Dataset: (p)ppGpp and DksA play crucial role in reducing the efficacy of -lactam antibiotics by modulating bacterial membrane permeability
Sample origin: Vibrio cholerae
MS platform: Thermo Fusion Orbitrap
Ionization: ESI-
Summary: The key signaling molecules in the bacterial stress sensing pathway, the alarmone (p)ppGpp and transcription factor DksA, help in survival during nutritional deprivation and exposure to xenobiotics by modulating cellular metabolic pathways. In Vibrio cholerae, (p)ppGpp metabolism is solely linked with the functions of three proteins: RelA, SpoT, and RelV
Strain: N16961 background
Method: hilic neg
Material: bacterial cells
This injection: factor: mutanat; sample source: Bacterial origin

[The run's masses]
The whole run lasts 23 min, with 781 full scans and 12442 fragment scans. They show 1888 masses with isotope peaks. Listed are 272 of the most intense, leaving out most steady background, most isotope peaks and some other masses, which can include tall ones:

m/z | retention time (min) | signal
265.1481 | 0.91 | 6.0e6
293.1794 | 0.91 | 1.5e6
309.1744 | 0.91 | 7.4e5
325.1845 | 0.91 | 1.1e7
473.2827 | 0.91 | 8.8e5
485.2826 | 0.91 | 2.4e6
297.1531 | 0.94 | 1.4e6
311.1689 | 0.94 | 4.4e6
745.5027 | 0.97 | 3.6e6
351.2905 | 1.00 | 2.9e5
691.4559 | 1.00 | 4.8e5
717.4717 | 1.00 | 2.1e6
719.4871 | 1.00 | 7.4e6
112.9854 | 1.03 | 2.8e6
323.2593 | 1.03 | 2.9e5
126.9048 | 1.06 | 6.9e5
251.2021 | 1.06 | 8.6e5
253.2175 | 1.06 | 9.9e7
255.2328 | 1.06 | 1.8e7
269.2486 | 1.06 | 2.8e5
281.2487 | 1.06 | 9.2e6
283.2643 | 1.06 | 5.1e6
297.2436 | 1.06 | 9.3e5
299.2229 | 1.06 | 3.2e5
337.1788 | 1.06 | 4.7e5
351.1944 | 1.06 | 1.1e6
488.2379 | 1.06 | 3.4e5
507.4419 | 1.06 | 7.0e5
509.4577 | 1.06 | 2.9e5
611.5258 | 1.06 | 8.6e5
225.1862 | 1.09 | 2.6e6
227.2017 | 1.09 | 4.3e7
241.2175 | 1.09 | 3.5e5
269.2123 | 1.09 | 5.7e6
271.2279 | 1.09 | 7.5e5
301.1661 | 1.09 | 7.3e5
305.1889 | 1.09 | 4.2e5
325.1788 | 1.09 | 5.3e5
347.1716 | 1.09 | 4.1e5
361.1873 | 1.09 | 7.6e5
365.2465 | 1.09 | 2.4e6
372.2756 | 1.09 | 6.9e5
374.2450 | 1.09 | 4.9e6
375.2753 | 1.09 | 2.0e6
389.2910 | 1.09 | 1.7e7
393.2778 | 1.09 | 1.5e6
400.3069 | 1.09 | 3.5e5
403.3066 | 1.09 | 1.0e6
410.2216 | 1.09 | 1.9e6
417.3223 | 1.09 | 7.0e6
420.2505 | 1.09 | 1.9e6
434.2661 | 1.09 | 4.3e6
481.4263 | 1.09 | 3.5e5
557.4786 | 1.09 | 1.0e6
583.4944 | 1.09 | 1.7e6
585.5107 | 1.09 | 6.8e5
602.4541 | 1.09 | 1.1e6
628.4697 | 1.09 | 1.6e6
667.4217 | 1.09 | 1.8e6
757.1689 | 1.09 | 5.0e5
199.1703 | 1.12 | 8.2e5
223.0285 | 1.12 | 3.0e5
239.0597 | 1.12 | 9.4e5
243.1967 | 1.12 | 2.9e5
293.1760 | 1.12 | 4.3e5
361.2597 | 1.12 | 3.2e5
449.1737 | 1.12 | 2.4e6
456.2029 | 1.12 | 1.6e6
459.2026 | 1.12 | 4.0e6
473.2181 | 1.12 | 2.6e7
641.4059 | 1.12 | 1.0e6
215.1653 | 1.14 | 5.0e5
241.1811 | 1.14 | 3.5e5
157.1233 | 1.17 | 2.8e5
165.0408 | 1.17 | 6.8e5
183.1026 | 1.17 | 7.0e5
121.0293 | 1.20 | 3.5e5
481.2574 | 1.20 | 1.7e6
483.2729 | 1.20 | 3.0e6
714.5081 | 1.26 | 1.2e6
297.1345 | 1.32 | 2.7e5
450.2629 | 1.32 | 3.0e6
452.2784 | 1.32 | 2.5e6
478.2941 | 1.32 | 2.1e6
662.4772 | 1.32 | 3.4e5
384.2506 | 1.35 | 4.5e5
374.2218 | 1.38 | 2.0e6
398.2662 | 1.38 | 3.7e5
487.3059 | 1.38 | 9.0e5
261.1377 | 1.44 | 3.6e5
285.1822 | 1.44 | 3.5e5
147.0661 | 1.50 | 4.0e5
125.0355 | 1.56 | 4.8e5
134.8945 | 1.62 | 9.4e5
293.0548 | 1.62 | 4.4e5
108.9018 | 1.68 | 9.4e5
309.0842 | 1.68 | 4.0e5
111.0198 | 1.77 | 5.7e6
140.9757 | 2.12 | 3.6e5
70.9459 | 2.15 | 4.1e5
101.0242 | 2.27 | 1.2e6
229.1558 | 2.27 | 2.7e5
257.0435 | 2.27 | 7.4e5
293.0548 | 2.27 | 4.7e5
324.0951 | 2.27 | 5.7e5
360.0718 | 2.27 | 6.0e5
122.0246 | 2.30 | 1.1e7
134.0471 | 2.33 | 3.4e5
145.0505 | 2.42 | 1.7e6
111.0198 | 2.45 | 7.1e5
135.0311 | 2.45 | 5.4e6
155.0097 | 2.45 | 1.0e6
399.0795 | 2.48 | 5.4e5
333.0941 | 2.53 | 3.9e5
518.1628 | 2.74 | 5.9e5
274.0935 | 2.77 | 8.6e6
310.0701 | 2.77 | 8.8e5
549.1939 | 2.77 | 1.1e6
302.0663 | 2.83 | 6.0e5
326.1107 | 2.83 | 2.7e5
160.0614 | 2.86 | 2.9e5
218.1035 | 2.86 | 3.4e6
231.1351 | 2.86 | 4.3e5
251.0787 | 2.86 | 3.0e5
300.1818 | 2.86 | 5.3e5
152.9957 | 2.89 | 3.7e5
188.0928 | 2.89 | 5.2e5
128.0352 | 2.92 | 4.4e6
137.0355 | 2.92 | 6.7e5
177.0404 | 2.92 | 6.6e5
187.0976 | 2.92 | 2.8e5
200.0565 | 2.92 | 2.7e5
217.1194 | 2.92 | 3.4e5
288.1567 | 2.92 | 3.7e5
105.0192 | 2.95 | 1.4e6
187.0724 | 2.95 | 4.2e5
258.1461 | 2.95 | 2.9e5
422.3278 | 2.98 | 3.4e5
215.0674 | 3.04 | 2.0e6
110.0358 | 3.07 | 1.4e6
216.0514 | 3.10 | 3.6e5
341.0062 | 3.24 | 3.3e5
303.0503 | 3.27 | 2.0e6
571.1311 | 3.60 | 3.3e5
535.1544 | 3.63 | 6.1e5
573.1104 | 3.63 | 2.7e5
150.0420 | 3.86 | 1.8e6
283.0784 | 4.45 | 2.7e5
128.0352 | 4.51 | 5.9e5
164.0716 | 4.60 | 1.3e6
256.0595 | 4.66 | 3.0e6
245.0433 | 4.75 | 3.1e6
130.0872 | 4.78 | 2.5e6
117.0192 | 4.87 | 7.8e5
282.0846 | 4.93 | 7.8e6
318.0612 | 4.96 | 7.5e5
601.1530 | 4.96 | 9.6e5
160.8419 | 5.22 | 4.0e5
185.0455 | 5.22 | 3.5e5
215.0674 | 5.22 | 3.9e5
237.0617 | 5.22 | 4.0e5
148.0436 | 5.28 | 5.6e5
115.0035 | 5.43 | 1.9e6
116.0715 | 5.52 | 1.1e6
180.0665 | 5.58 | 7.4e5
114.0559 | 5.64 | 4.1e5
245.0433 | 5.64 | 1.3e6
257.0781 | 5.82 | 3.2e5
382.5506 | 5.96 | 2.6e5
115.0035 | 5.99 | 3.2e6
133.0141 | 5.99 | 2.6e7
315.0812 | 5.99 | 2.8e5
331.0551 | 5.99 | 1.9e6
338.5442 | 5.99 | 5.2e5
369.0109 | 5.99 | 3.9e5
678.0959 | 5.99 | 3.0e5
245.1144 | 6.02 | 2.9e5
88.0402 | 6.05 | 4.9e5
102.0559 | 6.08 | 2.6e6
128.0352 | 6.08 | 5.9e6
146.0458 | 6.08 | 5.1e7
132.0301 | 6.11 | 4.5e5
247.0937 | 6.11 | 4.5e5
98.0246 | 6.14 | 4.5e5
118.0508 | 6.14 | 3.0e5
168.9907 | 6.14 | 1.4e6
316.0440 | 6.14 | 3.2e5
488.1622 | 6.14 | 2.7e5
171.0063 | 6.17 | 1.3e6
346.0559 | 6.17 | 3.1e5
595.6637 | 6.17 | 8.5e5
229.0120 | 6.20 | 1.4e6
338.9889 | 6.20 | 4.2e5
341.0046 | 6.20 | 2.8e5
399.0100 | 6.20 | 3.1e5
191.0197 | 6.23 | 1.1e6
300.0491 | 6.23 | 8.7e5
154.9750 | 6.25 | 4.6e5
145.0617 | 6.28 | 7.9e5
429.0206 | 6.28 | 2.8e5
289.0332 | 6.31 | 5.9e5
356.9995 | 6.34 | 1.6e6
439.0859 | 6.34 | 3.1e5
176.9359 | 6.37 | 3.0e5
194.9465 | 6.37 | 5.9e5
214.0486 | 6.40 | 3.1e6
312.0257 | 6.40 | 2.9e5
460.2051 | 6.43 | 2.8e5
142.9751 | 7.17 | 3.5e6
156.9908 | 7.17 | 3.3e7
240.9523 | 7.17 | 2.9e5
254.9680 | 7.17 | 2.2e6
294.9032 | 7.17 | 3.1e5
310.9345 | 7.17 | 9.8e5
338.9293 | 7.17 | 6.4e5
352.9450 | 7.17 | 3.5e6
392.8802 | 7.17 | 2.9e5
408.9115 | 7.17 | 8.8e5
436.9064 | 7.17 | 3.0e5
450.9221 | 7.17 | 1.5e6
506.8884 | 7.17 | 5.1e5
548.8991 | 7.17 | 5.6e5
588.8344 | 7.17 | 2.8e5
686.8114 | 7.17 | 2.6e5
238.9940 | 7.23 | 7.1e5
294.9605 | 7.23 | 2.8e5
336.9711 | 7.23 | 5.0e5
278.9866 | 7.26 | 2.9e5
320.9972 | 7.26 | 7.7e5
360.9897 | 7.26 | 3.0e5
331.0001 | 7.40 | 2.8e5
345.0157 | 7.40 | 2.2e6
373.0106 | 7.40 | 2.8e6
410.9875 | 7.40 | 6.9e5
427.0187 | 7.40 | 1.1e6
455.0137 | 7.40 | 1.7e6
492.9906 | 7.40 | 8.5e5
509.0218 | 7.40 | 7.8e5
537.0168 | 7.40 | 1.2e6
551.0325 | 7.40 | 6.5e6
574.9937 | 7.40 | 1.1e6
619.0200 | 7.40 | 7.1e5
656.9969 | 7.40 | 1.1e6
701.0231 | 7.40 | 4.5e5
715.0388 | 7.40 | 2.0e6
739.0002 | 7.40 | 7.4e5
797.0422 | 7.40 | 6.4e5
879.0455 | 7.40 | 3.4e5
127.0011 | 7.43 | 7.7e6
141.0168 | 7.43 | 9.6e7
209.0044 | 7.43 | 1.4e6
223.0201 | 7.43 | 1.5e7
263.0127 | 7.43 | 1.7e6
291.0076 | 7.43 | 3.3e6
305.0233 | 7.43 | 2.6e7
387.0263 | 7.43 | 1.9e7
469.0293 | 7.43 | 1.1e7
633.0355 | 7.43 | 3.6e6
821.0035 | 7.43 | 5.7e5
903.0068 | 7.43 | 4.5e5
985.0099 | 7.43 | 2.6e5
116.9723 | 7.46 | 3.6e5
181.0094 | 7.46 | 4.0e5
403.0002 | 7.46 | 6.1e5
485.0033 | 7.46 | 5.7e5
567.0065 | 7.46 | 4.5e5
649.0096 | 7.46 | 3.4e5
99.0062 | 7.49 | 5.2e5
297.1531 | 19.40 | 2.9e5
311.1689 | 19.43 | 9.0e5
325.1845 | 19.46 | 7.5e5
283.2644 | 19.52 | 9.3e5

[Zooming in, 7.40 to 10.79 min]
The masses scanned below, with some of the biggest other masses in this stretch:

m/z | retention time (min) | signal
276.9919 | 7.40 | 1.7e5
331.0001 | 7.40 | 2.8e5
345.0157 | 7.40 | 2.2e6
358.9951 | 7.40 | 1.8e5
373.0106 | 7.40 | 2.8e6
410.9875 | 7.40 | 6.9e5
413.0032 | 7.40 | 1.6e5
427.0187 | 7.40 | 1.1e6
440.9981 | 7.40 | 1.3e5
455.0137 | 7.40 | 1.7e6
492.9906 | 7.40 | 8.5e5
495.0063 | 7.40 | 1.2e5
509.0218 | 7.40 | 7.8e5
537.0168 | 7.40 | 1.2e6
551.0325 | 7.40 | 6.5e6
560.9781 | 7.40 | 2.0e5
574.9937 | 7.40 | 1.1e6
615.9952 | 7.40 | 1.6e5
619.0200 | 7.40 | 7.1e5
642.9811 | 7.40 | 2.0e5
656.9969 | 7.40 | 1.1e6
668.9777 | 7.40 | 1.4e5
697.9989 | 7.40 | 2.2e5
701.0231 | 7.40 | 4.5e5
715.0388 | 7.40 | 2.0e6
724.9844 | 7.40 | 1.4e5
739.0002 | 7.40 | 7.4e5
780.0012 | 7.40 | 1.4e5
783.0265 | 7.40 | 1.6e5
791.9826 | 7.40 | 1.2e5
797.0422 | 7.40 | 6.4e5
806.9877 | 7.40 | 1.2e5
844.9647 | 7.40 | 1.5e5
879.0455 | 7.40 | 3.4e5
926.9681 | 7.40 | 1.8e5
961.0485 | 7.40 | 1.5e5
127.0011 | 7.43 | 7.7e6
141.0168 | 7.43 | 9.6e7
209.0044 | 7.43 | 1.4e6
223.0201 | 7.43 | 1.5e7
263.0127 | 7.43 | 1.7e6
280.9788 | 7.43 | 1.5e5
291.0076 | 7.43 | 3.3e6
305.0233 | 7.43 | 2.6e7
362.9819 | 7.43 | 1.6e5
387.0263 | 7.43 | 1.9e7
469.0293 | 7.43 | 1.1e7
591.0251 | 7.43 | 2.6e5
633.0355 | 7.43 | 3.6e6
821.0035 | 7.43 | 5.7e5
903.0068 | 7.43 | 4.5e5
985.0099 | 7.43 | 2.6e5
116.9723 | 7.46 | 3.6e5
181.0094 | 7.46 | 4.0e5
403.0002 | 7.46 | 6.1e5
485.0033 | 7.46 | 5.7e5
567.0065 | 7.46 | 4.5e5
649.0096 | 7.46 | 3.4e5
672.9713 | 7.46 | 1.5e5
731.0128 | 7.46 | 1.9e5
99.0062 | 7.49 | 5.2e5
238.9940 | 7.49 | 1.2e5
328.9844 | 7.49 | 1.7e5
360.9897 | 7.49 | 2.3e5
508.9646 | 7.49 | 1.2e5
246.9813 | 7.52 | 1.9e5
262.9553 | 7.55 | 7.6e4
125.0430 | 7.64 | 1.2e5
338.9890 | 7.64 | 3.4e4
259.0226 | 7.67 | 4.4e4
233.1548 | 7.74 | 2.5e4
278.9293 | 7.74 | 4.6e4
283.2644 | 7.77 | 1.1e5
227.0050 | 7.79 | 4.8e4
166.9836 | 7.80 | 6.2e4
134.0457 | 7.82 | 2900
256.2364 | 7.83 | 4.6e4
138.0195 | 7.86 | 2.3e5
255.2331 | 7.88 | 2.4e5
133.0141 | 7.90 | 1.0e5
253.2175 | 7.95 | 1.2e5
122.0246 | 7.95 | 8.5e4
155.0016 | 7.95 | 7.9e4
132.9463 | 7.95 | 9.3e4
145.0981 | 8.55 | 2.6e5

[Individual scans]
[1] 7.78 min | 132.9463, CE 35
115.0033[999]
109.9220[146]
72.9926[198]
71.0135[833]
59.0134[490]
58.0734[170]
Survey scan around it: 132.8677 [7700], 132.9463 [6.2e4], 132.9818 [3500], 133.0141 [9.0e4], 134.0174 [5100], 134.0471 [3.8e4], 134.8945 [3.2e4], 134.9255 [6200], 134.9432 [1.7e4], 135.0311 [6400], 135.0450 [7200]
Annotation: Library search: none. Formula: undetermined. The spectrum may be mixed.

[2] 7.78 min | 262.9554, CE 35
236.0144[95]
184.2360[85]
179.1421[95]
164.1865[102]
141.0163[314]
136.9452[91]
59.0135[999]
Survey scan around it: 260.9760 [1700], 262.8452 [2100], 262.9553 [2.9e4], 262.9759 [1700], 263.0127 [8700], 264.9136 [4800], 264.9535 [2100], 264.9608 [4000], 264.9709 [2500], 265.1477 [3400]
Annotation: Likely salt cluster ion: C4H4O6ClF3Na-. This scan alone may not settle the call. (p = 0.95)

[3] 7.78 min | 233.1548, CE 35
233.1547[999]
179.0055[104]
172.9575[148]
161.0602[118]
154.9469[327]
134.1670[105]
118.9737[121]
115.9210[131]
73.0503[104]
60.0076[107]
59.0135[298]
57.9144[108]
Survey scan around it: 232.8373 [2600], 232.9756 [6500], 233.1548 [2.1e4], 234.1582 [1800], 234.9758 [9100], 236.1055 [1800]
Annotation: The ion is C15H21O2-. This scan alone may not settle the call.

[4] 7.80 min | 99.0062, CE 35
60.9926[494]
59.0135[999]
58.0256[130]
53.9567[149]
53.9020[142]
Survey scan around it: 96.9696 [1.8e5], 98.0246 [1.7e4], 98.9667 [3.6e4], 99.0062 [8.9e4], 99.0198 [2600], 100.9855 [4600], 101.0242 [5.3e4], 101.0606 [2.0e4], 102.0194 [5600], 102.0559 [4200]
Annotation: Likely salt cluster ion: C2H4O3Na-. This scan alone may not settle the call. (p = 0.95)

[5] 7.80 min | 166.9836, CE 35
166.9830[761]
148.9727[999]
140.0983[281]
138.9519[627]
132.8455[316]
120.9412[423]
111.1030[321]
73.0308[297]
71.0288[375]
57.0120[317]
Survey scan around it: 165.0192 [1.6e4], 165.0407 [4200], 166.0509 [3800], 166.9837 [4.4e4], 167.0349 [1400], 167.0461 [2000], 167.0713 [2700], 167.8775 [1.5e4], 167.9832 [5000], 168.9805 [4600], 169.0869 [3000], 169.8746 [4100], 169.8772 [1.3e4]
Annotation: Likely inorganic or metal-containing ion. This scan alone may not settle the call. (p = 0.78)

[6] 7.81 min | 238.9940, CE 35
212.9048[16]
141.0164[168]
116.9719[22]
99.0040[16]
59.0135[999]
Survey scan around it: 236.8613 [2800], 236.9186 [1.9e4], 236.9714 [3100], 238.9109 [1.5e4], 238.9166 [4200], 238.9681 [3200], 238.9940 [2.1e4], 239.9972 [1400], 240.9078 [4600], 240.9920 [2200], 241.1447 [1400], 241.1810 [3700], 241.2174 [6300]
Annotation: Likely salt cluster ion: C4H9O8PNa-. (p = 0.97) The spectrum may be mixed.

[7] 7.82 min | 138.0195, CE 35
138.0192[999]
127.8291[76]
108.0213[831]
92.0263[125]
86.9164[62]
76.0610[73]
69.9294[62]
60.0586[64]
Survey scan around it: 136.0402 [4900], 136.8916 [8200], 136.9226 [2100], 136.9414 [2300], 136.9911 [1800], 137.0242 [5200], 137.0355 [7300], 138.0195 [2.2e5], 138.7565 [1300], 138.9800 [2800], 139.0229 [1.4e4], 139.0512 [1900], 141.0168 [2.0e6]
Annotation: The ion is C6H4NO3-.

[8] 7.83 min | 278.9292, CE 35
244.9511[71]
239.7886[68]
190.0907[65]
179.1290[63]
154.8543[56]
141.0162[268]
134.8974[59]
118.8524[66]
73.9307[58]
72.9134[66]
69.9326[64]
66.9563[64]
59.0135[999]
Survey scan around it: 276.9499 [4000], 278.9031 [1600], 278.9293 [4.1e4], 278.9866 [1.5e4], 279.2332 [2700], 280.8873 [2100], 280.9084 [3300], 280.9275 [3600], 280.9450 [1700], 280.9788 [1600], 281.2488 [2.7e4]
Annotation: Likely salt cluster ion: C4H6O8ClNaK-. (p = 0.97)

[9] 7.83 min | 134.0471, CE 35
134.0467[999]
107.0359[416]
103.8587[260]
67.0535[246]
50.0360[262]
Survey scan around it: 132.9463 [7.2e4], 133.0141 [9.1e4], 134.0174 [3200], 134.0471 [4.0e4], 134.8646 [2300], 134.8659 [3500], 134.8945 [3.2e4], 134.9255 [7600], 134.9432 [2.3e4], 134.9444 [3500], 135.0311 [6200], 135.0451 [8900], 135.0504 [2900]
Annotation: Best ion formula, uncertain: C5H4N5-. This scan alone may not settle the call.

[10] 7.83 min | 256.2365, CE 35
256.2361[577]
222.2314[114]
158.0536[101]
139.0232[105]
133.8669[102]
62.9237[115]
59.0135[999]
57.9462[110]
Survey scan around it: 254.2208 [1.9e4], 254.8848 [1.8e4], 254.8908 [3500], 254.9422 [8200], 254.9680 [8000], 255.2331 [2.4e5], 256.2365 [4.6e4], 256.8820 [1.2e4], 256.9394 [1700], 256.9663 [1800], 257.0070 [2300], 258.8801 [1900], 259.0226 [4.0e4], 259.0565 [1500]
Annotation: Likely formula C16H32O2 ([M-H]-, ion C16H31O2-). The selected precursor is its M+1 isotope peak. (p = 0.87)

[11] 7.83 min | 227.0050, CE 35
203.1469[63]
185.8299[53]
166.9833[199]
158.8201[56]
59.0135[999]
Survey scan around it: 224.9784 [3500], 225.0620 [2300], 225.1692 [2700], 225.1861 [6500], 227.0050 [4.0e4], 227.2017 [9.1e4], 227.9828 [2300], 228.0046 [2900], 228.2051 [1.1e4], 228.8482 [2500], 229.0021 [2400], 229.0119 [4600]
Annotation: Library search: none. Tentative formulas, best first: C6H11O5S2-, score 0.25. The spectrum may be mixed.

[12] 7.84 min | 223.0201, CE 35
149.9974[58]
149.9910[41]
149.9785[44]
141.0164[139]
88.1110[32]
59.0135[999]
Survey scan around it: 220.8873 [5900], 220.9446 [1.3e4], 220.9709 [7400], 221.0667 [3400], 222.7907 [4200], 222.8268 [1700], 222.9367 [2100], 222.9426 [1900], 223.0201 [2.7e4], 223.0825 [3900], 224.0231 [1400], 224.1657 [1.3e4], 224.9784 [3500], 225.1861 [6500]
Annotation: Likely salt cluster ion: C6H9O6Na2-. (p = 0.97)

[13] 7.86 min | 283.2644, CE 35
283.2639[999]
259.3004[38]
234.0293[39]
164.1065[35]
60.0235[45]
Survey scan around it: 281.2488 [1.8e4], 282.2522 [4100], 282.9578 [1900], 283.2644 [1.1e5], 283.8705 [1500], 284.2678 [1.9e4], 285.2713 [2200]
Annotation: Best ion formula, uncertain: C18H35O2-.

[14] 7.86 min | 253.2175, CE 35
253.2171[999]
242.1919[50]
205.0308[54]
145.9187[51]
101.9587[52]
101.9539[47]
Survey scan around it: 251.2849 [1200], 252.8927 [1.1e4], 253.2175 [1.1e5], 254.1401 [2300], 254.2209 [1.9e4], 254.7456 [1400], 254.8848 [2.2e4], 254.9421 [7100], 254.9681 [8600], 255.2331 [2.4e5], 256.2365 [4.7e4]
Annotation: Best ion formula, uncertain: C16H29O2-.

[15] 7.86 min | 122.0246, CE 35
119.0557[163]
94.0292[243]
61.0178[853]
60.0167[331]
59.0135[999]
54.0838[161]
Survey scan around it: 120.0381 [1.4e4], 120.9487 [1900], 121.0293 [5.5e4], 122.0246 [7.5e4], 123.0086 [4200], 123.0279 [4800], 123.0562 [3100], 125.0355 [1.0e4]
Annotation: Likely formula C6H5NO2 ([M-H]-, ion C6H4NO2-).

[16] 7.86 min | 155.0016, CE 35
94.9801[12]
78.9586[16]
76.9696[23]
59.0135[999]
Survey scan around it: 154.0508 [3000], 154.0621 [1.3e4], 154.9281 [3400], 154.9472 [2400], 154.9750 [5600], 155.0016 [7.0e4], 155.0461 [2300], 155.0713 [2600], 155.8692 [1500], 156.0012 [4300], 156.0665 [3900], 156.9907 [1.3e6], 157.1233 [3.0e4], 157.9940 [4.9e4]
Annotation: Best ion formula, uncertain: C3H7O5S-. This spectrum alone may not be enough to confirm it. (p = 0.79).
Peak assignments: 59.0135: C2H3O2-
Candidates for C3H8O5S [M-H]-, with the chance of each: LLQ, O=S(=O)(O)CC(O)CO 0.45; 2,2-dihydroxypropane-1-sulfonic acid, CC(O)(O)CS(=O)(=O)O 0.03; not listed 0.52

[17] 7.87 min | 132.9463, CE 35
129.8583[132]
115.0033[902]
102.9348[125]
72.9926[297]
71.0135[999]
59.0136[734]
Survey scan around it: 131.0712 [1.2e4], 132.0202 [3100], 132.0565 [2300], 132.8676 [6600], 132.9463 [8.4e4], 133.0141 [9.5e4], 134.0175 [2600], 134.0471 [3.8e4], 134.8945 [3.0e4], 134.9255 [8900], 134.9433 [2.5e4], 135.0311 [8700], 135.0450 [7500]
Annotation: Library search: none. Formula: undetermined. The spectrum may be mixed.

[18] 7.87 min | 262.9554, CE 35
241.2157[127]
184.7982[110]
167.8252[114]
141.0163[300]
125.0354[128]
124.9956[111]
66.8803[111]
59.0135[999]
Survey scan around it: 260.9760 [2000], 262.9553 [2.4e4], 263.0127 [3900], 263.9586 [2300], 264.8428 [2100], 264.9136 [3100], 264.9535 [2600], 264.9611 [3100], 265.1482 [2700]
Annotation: Likely salt cluster ion: C4H4O6ClF3Na-. This scan alone may not settle the call. (p = 0.94)

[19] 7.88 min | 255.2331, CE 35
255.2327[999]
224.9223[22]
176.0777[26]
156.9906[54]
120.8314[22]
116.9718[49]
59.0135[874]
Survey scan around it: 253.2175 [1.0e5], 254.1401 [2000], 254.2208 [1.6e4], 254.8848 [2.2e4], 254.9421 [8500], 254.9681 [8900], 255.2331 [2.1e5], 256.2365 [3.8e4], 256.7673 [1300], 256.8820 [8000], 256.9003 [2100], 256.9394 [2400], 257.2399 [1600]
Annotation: Likely formula C16H32O2 ([M-H]-, ion C16H31O2-). (p = 0.79).
Peak assignments: 59.0135: C2H3O2-; 255.2327: C16H31O2- (precursor)
Candidates for C16H32O2 [M-H]-, with the chance of each: Palmitic acid, CCCCCCCCCCCCCCCC(=O)O 0.35; Tetradecyl acetate, CCCCCCCCCCCCCCOC(C)=O 0.11; not listed 0.54

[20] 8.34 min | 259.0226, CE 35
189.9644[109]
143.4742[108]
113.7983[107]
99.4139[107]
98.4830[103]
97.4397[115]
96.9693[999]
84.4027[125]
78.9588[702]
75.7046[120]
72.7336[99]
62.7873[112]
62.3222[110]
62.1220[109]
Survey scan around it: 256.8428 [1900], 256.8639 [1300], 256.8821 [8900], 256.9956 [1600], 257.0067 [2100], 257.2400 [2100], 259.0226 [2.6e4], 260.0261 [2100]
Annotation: Likely formula C6H13O9P ([M-H]-, ion C6H12O9P-). (p = 0.92).
Peak assignments: 78.9588: O3P-; 96.9693: H2O4P-
Candidates for C6H13O9P [M-H]-, with the chance of each: Glucose 6-phosphate, O=P(O)(O)OCC1OC(O)C(O)C(O)C1O 0.14; not listed 0.86

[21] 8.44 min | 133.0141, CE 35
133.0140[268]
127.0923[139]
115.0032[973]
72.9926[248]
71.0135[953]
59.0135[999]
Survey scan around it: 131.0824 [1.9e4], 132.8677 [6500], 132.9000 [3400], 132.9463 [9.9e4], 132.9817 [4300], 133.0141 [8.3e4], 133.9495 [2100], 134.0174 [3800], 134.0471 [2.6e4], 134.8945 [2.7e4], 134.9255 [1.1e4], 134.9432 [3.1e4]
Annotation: The ion is C4H5O5-. (p = 1.00).
Peak assignments: 59.0135: C2H3O2-; 71.0135: C3H3O2-; 72.9926: C2HO3-; 115.0032: C4H3O4-; 133.0140: C4H5O5- (precursor)

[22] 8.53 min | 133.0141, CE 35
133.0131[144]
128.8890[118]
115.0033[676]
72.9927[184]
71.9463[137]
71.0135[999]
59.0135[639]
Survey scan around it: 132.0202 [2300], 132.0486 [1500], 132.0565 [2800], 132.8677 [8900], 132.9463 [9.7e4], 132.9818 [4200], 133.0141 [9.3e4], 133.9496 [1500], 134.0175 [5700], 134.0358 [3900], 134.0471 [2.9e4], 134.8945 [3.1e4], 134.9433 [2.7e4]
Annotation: The ion is C4H5O5-. (p = 1.00).
Peak assignments: 59.0135: C2H3O2-; 71.0135: C3H3O2-; 72.9927: C2HO3-; 115.0033: C4H3O4-; 133.0131: C4H5O5- (precursor)

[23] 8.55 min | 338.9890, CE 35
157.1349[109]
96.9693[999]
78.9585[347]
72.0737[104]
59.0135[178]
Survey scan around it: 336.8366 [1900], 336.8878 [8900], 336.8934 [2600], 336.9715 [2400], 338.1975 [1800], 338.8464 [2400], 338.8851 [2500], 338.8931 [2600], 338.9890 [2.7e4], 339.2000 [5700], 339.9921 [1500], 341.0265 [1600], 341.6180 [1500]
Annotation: Likely formula C6H14O12P2 ([M-H]-, ion C6H13O12P2-). (p = 0.79). Likely class: Organooxygen compounds.
Peak assignments: 59.0135: C2H3O2-; 78.9585: O3P-; 96.9693: H2O4P-
Candidates for C6H14O12P2 [M-H]-, with the chance of each: 1,6-di-O-phosphono-fructose, O=C(COP(=O)(O)O)C(O)C(O)C(O)COP(=O)(O)O 0.23; Fosfructose, O=P(O)(O)OCC1OC(O)(COP(=O)(O)O)C(O)C1O 0.11; Glucose-1,6-diphosphate, O=P(O)(O)OCC1OC(OP(=O)(O)O)C(O)C(O)C1O 0.09; Fructose 2,6-bisphosphate, O=P(O)(O)OCC1OC(CO)(OP(=O)(O)O)C(O)C1O 0.05; not listed 0.52

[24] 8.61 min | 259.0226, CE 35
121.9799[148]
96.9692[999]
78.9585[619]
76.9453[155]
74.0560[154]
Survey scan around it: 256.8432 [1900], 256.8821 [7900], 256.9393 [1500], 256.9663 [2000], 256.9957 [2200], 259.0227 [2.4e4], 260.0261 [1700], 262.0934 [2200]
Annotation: Likely formula C6H13O9P ([M-H]-, ion C6H12O9P-). (p = 0.98). Likely class: Organooxygen compounds.
Peak assignments: 78.9585: O3P-; 96.9692: H2O4P-
Candidates for C6H13O9P [M-H]-, with the chance of each: Glucose 6-phosphate, O=CC(O)C(O)C(O)C(O)COP(=O)(O)O 0.36; not listed 0.64

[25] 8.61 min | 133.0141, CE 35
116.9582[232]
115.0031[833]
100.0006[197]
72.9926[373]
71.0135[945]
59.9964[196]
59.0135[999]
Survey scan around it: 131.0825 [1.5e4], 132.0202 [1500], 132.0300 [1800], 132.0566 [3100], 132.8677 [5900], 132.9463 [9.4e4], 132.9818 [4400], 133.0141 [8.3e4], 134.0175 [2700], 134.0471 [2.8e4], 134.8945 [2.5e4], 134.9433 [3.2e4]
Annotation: The ion is C4H5O5-. (p = 1.00).
Peak assignments: 59.0135: C2H3O2-; 71.0135: C3H3O2-; 72.9926: C2HO3-; 115.0031: C4H3O4-

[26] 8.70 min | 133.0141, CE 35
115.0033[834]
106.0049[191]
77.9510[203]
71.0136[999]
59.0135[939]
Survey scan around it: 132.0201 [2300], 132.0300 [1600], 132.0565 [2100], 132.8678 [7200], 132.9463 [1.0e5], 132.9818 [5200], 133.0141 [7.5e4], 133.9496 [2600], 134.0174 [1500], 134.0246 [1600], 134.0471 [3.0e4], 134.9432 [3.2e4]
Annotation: The ion is C4H5O5-. (p = 1.00).
Peak assignments: 59.0135: C2H3O2-; 71.0136: C3H3O2-; 115.0033: C4H3O4-

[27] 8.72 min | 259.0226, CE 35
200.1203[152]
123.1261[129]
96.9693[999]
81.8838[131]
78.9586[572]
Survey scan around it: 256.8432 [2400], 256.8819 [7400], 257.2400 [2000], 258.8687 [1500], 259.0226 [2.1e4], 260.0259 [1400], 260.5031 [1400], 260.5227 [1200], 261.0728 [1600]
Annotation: Likely formula C6H13O9P ([M-H]-, ion C6H12O9P-). (p = 0.98). Likely class: Organooxygen compounds.
Peak assignments: 78.9586: O3P-; 96.9693: H2O4P-
Candidates for C6H13O9P [M-H]-, with the chance of each: Glucose 6-phosphate, O=CC(O)C(O)C(O)C(O)COP(=O)(O)O 0.26; not listed 0.74

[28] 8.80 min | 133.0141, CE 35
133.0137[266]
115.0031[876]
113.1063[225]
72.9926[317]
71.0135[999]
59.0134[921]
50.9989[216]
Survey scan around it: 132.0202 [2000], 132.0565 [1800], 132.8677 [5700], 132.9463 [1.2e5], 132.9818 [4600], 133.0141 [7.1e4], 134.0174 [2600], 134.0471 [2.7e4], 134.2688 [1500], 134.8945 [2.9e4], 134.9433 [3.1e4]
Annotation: The ion is C4H5O5-. (p = 1.00).
Peak assignments: 59.0134: C2H3O2-; 71.0135: C3H3O2-; 72.9926: C2HO3-; 115.0031: C4H3O4-; 133.0137: C4H5O5- (precursor)

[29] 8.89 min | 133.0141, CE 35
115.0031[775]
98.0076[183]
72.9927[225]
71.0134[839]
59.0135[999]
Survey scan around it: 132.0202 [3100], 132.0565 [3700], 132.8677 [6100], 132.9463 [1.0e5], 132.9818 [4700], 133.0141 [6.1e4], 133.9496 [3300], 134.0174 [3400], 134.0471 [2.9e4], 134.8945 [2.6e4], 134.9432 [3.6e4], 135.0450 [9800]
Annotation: The ion is C4H5O5-. (p = 1.00).
Peak assignments: 59.0135: C2H3O2-; 71.0134: C3H3O2-; 72.9927: C2HO3-; 115.0031: C4H3O4-

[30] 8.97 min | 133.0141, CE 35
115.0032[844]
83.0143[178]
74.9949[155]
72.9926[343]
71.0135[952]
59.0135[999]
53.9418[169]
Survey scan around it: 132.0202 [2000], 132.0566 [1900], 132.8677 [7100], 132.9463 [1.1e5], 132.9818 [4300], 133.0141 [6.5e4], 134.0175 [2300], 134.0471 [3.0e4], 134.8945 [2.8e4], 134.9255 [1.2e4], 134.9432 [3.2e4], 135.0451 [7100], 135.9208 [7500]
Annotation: The ion is C4H5O5-. (p = 1.00).
Peak assignments: 59.0135: C2H3O2-; 71.0135: C3H3O2-; 72.9926: C2HO3-; 115.0032: C4H3O4-

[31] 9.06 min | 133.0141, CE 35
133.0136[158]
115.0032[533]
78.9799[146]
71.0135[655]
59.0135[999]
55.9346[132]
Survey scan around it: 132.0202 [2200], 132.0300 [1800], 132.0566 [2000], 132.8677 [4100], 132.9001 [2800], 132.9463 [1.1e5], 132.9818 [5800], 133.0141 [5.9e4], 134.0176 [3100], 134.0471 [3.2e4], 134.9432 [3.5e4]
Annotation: The ion is C4H5O5-. (p = 1.00).
Peak assignments: 59.0135: C2H3O2-; 71.0135: C3H3O2-; 115.0032: C4H3O4-; 133.0136: C4H5O5- (precursor)

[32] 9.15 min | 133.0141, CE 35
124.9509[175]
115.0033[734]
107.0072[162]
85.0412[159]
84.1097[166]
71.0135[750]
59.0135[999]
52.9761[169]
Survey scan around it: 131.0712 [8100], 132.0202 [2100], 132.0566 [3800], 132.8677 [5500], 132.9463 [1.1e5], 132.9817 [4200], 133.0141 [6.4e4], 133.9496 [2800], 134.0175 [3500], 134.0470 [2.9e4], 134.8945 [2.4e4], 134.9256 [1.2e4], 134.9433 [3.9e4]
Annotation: The ion is C4H5O5-. (p = 1.00).
Peak assignments: 59.0135: C2H3O2-; 71.0135: C3H3O2-; 115.0033: C4H3O4-

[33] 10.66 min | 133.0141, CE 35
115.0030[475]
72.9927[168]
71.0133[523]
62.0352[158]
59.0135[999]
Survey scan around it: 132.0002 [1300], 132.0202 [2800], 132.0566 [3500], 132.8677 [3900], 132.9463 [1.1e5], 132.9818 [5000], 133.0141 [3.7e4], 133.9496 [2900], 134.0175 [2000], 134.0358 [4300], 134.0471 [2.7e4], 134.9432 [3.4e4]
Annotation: The ion is C4H5O5-. (p = 1.00).
Peak assignments: 59.0135: C2H3O2-; 71.0133: C3H3O2-; 72.9927: C2HO3-; 115.0030: C4H3O4-

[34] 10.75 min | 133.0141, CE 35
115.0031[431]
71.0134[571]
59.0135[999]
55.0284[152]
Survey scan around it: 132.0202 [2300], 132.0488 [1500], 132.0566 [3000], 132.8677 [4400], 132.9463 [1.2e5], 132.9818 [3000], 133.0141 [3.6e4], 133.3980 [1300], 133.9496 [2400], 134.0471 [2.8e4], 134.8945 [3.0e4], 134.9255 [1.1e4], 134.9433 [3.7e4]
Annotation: The ion is C4H5O5-. (p = 1.00).
Peak assignments: 59.0135: C2H3O2-; 71.0134: C3H3O2-; 115.0031: C4H3O4-

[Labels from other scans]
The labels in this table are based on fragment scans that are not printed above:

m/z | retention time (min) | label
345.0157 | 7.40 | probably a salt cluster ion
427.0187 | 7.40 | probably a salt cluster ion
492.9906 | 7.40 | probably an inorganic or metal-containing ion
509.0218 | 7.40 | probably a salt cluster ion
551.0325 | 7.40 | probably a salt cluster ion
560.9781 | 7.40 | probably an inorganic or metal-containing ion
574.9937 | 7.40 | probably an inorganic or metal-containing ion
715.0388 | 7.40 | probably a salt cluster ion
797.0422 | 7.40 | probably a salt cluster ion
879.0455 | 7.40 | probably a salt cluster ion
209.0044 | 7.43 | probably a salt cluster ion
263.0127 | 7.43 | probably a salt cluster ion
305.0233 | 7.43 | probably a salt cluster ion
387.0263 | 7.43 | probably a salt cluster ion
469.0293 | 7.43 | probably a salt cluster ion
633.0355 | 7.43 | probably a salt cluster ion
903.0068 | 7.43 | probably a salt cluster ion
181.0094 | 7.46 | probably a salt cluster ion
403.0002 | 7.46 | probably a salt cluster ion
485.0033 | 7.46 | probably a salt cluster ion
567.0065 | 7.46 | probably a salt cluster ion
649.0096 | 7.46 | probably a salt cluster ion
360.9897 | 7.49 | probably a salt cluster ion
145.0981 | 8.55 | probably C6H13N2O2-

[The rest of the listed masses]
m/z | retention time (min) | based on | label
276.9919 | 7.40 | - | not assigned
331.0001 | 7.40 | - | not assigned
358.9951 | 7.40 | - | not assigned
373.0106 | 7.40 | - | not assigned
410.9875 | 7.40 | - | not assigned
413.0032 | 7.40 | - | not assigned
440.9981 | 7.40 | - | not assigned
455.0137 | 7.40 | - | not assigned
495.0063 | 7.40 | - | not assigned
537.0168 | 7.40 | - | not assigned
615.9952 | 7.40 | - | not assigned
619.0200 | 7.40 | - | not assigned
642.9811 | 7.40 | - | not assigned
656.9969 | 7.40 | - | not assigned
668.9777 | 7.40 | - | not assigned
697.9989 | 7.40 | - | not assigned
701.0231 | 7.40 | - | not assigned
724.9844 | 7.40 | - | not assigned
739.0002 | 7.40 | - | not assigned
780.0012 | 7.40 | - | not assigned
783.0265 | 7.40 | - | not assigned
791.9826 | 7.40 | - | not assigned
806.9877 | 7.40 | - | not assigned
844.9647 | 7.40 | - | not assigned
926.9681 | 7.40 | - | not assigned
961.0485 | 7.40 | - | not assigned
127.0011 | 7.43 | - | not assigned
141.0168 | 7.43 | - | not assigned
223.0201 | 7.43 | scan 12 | probably a salt cluster ion
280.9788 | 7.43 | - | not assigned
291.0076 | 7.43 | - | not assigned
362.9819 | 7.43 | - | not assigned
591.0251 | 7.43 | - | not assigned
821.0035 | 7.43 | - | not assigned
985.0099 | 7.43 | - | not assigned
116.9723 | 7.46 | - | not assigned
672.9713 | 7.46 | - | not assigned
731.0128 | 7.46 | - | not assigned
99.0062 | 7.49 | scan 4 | probably a salt cluster ion
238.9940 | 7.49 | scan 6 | probably a salt cluster ion
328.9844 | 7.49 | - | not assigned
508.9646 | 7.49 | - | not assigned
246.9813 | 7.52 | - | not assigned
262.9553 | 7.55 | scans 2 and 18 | probably a salt cluster ion
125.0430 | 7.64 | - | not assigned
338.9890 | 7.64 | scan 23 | probably C6H14O12P2 [M-H]-
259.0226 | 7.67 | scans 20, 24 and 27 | probably C6H13O9P [M-H]-
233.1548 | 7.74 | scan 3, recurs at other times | probably C15H21O2- (perhaps background, or a peak's tail)
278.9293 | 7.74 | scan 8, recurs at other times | probably a salt cluster ion (perhaps background, or a peak's tail)
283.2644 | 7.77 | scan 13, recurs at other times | tentatively C18H35O2- (perhaps background, or a peak's tail)
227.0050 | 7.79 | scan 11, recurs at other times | not assigned (perhaps background, or a peak's tail)
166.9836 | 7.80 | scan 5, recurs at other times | probably an inorganic or metal-containing ion (perhaps background, or a peak's tail)
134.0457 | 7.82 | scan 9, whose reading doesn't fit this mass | not assigned
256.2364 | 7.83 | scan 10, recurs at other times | perhaps an isotope peak of C16H31O2- (perhaps background, or a peak's tail)
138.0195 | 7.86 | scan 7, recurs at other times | probably C6H4NO3- (perhaps background, or a peak's tail)
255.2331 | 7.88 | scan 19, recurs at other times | probably C16H32O2 [M-H]- (perhaps background, or a peak's tail)
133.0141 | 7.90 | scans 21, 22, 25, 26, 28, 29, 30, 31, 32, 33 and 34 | C4H5O5-
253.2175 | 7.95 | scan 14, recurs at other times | tentatively C16H29O2- (perhaps background, or a peak's tail)
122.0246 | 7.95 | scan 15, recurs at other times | probably C6H5NO2 [M-H]- (perhaps background, or a peak's tail)
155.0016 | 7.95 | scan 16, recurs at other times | tentatively C3H7O5S- (perhaps background, or a peak's tail)
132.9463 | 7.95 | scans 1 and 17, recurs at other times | not assigned (perhaps background, or a peak's tail)